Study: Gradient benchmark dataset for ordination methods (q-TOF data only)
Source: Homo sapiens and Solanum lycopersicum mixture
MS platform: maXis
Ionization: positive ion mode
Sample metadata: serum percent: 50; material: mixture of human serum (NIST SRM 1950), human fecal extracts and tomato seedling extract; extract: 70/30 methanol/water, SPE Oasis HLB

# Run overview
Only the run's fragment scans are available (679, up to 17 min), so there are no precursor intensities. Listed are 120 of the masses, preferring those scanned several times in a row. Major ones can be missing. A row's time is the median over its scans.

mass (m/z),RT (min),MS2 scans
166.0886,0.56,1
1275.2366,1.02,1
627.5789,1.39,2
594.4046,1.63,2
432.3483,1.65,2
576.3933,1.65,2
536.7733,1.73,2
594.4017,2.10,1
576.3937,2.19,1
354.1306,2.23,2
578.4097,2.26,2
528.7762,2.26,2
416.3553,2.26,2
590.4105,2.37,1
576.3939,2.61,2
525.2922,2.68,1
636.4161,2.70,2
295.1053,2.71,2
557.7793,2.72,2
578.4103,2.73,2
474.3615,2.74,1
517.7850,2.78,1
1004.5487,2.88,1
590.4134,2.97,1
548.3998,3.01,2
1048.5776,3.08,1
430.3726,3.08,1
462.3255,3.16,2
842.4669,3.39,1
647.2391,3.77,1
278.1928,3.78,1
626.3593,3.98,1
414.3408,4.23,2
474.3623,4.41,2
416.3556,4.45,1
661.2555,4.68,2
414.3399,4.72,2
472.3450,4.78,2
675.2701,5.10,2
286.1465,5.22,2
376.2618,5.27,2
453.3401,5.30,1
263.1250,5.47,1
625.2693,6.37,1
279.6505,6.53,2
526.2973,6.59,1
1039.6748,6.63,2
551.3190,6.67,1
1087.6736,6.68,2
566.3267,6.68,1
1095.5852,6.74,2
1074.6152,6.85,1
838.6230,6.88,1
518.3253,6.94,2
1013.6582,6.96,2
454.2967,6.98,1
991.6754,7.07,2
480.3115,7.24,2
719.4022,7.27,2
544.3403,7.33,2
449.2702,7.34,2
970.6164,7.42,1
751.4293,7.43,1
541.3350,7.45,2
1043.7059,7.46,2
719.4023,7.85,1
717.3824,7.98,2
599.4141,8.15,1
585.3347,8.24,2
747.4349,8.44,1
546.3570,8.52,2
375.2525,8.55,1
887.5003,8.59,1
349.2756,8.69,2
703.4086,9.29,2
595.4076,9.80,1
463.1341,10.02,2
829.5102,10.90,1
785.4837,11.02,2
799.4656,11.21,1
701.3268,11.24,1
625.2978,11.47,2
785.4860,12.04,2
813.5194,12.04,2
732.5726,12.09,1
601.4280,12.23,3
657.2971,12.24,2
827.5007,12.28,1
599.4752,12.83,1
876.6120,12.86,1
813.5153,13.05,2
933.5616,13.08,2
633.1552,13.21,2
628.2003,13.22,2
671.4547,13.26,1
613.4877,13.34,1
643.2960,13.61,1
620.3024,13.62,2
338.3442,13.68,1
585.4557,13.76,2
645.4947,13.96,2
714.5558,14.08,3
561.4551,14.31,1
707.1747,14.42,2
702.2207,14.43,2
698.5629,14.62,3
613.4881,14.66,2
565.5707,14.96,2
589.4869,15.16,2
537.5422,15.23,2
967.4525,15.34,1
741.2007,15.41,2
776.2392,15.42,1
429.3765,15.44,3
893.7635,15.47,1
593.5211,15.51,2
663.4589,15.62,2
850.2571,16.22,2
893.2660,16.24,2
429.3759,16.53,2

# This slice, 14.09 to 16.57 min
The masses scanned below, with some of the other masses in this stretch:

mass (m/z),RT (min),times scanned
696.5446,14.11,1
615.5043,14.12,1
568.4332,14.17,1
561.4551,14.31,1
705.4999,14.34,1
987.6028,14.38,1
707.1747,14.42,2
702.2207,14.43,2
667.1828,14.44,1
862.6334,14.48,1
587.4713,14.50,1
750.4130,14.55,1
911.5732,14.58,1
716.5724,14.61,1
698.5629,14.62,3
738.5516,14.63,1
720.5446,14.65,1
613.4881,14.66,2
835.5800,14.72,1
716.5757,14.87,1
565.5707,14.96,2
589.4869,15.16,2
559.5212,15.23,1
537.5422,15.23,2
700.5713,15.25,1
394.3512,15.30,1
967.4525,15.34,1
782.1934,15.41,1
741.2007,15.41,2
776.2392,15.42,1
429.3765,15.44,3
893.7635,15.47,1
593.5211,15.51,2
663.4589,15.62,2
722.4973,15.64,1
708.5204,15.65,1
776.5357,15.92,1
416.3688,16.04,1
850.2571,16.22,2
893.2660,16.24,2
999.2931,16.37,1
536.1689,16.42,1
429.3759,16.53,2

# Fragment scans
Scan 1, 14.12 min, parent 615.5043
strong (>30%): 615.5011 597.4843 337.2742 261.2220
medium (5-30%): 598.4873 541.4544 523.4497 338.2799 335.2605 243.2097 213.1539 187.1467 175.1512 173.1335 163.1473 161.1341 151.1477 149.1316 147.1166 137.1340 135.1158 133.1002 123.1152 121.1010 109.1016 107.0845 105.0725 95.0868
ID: Composition C39H67O5+; not identified further. A better scan would help confirm this.

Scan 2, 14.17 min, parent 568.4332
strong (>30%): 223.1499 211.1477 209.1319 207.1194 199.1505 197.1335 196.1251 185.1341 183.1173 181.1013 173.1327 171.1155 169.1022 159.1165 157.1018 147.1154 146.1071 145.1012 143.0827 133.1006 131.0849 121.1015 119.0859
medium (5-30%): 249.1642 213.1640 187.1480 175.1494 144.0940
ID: By mass alone: 173.1327 C13H17+, 169.1022 C13H13+, 159.1165 C12H15+, 157.1018 C12H13+, 145.1012 C11H13+, 121.1015 C9H13+, 119.0859 C9H11+.

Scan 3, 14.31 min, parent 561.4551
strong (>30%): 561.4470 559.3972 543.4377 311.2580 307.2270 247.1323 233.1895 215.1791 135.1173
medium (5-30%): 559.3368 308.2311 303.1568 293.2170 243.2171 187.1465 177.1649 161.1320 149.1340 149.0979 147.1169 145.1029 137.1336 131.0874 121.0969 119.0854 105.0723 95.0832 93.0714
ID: Composition C35H61O5+; not identified further. A better scan would help confirm this.

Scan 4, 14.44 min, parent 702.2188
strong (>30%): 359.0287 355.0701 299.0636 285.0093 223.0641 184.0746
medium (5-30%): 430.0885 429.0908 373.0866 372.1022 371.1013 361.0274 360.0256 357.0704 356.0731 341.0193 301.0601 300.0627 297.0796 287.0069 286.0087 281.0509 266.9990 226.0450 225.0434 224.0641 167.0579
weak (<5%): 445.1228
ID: Reads as siloxane background ion. (p = 0.95)

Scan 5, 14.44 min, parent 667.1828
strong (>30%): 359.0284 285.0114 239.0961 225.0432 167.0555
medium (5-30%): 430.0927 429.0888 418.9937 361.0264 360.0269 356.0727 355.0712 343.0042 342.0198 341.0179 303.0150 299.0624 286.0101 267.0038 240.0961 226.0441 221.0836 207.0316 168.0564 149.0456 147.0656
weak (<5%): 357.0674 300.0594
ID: Reads as siloxane background ion. (p = 0.95)

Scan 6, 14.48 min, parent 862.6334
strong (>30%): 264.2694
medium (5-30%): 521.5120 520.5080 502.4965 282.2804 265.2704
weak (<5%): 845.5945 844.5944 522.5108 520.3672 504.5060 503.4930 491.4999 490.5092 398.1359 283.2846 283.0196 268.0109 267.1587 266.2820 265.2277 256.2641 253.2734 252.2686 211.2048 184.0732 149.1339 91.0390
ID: A weak lead: Hex2Cer 34:1;O2, C46H87NO13, [M+H]+. A better scan would help confirm this. (p = 0.58).
Assigned peaks: m/z 252.2686 C17H34N+; m/z 264.2694 C18H34N+; m/z 282.2804 C18H36NO+; m/z 520.5080 C34H66NO2+

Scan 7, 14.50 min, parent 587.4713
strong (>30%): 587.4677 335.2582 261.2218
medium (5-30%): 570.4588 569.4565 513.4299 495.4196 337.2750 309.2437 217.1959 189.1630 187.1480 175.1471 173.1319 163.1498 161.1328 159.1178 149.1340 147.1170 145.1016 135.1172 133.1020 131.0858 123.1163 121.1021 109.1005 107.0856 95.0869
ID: Tentative composition C37H63O5+.
Assigned peaks: m/z 107.0856 C8H11+; m/z 109.1005 C8H13+; m/z 121.1021 C9H13+; m/z 123.1163 C9H15+; m/z 131.0858 C10H11+; m/z 133.1020 C10H13+; m/z 135.1172 C10H15+; m/z 145.1016 C11H13+; m/z 147.1170 C11H15+; m/z 159.1178 C12H15+; m/z 161.1328 C12H17+; m/z 187.1480 C14H19+; m/z 217.1959 C16H25+; m/z 261.2218 C18H29O+; m/z 309.2437 C19H33O3+; m/z 335.2582 C21H35O3+; m/z 337.2750 C21H37O3+; m/z 495.4196 C34H55O2+ (loss of C3H8O3); m/z 513.4299 C34H57O3+ (loss of C3H6O2); m/z 569.4565 C37H61O4+ (loss of H2O); m/z 587.4677 C37H63O5+ (precursor)

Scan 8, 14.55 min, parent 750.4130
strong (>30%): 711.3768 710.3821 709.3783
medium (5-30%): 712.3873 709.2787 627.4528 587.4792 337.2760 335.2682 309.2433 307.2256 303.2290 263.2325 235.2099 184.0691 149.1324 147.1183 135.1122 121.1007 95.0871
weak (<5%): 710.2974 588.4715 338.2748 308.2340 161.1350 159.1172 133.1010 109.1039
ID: By mass alone: 149.1324 C11H17+, 121.1007 C9H13+.

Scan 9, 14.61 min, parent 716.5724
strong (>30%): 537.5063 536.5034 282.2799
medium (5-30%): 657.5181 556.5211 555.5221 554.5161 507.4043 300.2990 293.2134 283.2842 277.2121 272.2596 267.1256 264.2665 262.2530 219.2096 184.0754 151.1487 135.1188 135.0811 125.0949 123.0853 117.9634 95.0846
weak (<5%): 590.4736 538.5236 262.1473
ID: Ion C40H78NO9+, likely [M+H]+ of C40H77NO9; structure open. (p = 0.92). Likely class: Sphingolipids.
Assigned peaks: m/z 135.0811 C9H11O+; m/z 151.1487 C11H19+; m/z 184.0754 C12H10NO+; m/z 262.2530 C18H32N+; m/z 272.2596 C16H34NO2+; m/z 282.2799 C18H36NO+; m/z 536.5034 C34H66NO3+; m/z 554.5161 C34H68NO4+

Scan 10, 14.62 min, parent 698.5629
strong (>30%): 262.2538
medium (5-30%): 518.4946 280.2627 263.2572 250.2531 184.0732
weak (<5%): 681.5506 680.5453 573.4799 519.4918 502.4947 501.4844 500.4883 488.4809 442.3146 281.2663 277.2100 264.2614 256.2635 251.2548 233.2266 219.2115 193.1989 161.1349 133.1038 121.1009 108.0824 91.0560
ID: Ion C40H76NO8+, likely [M+H]+ of C40H75NO8; structure open. (p = 0.99). Likely class: Sphingolipids.
Assigned peaks: m/z 250.2531 C17H32N+; m/z 262.2538 C18H32N+; m/z 518.4946 C34H64NO2+

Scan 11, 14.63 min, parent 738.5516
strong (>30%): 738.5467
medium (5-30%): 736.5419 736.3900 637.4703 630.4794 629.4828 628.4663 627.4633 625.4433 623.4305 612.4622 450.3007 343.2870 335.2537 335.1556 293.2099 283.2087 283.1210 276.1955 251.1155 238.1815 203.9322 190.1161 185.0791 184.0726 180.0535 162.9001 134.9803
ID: Comes out with scan 9, and the two masses fit one molecule, C40H77NO9, as [M+H]+ there and [M+Na]+ here. From this scan alone: Lipid: PC O-34:5 (C42H76NO7P, [M+H]+).
Assigned peaks: m/z 238.1815 C14H24NO2+; m/z 251.1155 C13H17NO4+•; m/z 276.1955 C17H26NO2+; m/z 283.1210 C17H17NO3+•; m/z 343.2870 C23H37NO+•; m/z 450.3007 C22H45NO6P+; m/z 623.4305 C35H62NO6P+•; m/z 630.4794 C39H67O4P+•

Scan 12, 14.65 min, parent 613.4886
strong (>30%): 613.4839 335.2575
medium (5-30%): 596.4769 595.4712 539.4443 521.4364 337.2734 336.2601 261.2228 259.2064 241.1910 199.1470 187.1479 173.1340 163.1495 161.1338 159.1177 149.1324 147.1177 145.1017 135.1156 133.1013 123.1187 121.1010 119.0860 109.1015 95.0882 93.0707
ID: Ion C39H65O5+, likely [M+H]+ of C39H64O5; structure open. (p = 0.94). Likely class: Glycerolipids.
Assigned peaks: m/z 93.0707 C7H9+; m/z 109.1015 C8H13+; m/z 119.0860 C9H11+; m/z 121.1010 C9H13+; m/z 133.1013 C10H13+; m/z 145.1017 C11H13+; m/z 147.1177 C11H15+; m/z 149.1324 C11H17+; m/z 159.1177 C12H15+; m/z 161.1338 C12H17+; m/z 163.1495 C12H19+; m/z 187.1479 C14H19+; m/z 259.2064 C18H27O+; m/z 261.2228 C18H29O+; m/z 335.2575 C21H35O3+; m/z 337.2734 C21H37O3+; m/z 521.4364 C36H57O2+ (loss of C3H8O3); m/z 595.4712 C39H63O4+ (loss of H2O); m/z 613.4839 C39H65O5+ (precursor)

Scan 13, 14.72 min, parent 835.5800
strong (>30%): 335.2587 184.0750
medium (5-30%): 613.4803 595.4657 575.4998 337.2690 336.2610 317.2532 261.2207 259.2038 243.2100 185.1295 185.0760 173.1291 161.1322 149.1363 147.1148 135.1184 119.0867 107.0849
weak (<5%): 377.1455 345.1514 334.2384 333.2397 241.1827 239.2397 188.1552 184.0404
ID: By mass alone: 173.1291 C8H17N2O2+, 161.1322 C12H17+.

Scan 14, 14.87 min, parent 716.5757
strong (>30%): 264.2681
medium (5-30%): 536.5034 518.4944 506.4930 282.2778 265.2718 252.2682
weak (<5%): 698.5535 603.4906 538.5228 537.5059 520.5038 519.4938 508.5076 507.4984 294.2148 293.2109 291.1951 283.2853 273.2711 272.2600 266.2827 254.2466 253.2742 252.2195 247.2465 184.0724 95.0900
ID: Lipid HexCer 34:1;O3 (C40H77NO9, [M+H]+); chains and positions are not fixed. (p = 0.95).
Assigned peaks: m/z 252.2682 C17H34N+; m/z 264.2681 C18H34N+; m/z 506.4930 C33H64NO2+; m/z 518.4944 C34H64NO2+; m/z 519.4938 C38H63+; m/z 536.5034 C34H66NO3+

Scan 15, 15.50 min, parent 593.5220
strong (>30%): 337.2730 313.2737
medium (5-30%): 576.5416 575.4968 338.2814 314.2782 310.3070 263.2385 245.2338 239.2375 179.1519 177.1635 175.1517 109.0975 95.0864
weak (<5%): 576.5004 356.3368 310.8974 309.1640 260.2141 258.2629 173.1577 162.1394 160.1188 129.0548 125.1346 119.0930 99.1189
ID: Ion C37H69O5+, likely [M+H]+ of C37H68O5; structure open. (p = 0.93). Likely class: Glycerolipids.
Assigned peaks: m/z 95.0864 C7H11+; m/z 129.0548 C6H9O3+; m/z 177.1635 C13H21+; m/z 239.2375 C16H31O+; m/z 263.2385 C18H31O+; m/z 313.2737 C19H37O3+; m/z 337.2730 C21H37O3+

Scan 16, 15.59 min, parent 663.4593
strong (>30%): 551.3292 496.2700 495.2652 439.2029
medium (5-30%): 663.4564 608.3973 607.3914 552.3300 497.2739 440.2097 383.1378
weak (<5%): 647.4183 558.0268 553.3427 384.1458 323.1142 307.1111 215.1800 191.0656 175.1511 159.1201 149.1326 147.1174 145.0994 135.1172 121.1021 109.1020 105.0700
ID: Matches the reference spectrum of Tris(2,4-di-tert-butylphenyl)phosphate. Formula C42H63O4P, ion [M+H]+, structure CC(C)(C)c1ccc(OP(=O)(Oc2ccc(C(C)(C)C)cc2C(C)(C)C)Oc2ccc(C(C)(C)C)cc2C(C)(C)C)c(C(C)(C)C)c1. Compound class: Organic acids and derivatives / Organic phosphoric acids and derivatives.
Assigned peaks: m/z 439.2029 C26H32O4P+; m/z 495.2652 C30H40O4P+; m/z 551.3292 C34H48O4P+; m/z 607.3914 C38H56O4P+ (loss of C4H8); m/z 663.4564 C42H64O4P+ (precursor)

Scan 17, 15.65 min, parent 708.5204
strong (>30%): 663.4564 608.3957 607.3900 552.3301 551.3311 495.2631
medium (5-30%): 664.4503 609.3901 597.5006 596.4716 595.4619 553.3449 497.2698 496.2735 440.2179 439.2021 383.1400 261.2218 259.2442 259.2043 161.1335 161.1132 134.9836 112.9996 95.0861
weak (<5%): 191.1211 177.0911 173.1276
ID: Mass differences fit C2H7N to 663.4564. By mass alone: 161.1335 C12H17+, 95.0861 C7H11+.

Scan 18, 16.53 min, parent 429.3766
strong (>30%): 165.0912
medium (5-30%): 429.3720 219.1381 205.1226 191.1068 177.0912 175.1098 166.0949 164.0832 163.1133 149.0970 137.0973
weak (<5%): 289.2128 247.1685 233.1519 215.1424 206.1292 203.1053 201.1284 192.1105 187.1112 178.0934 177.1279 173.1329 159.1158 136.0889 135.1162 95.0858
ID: Composition C29H49O2+; not identified further. (p = 0.98). Likely class: Prenol lipids.
Ranked candidates for C29H48O2 [M+H]+: Cc1c(C)c2c(c(C)c1O)CCC(C)(C=CCC(C)CCCC(C)CCCC(C)C)O2: 0.26; not listed: 0.74
Assigned peaks: m/z 137.0973 C9H13O+; m/z 149.0970 C10H13O+; m/z 164.0832 C10H12O2+•; m/z 165.0912 C10H13O2+; m/z 177.0912 C11H13O2+; m/z 191.1068 C12H15O2+; m/z 205.1226 C13H17O2+; m/z 219.1381 C14H19O2+; m/z 429.3720 C29H49O2+ (precursor)

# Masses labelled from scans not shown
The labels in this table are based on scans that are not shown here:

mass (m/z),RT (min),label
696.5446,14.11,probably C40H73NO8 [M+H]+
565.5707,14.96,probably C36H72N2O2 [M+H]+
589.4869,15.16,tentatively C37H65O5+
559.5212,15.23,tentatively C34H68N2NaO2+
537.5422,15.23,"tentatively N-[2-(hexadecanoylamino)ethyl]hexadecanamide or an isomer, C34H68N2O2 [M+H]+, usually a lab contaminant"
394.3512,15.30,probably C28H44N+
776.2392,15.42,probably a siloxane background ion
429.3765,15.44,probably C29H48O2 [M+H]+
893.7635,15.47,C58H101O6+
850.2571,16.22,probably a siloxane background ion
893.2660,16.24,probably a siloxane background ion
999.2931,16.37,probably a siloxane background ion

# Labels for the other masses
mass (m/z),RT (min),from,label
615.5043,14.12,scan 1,probably C39H67O5+
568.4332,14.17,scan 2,unknown
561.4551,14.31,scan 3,probably C35H61O5+
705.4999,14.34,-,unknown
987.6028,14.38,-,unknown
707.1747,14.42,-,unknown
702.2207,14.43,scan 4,probably a siloxane background ion
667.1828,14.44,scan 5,probably a siloxane background ion
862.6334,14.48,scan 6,"tentatively Hex2Cer 34:1;O2, C46H87NO13 [M+H]+"
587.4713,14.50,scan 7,tentatively C37H63O5+
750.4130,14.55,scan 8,unknown
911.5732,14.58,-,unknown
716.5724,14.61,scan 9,probably C40H77NO9 [M+H]+
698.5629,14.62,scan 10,probably C40H75NO8 [M+H]+
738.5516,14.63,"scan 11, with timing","PC O-34:5, C42H76NO7P [M+H]+, though it may just be [M+Na]+ of the molecule that gives 716.5724 (C40H77NO9)"
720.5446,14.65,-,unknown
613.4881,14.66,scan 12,probably C39H64O5 [M+H]+
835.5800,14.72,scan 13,unknown
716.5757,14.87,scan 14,"HexCer 34:1;O3, C40H77NO9 [M+H]+"
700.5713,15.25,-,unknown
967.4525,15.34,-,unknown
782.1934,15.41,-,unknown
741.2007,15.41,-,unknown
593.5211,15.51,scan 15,probably C37H68O5 [M+H]+
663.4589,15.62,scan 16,"putatively Tris(2,4-di-tert-butylphenyl)phosphate, C42H63O4P [M+H]+, usually a lab contaminant"
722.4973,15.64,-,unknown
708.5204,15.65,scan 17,unknown
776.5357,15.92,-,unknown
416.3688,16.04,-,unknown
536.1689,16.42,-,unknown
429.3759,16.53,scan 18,C29H49O2+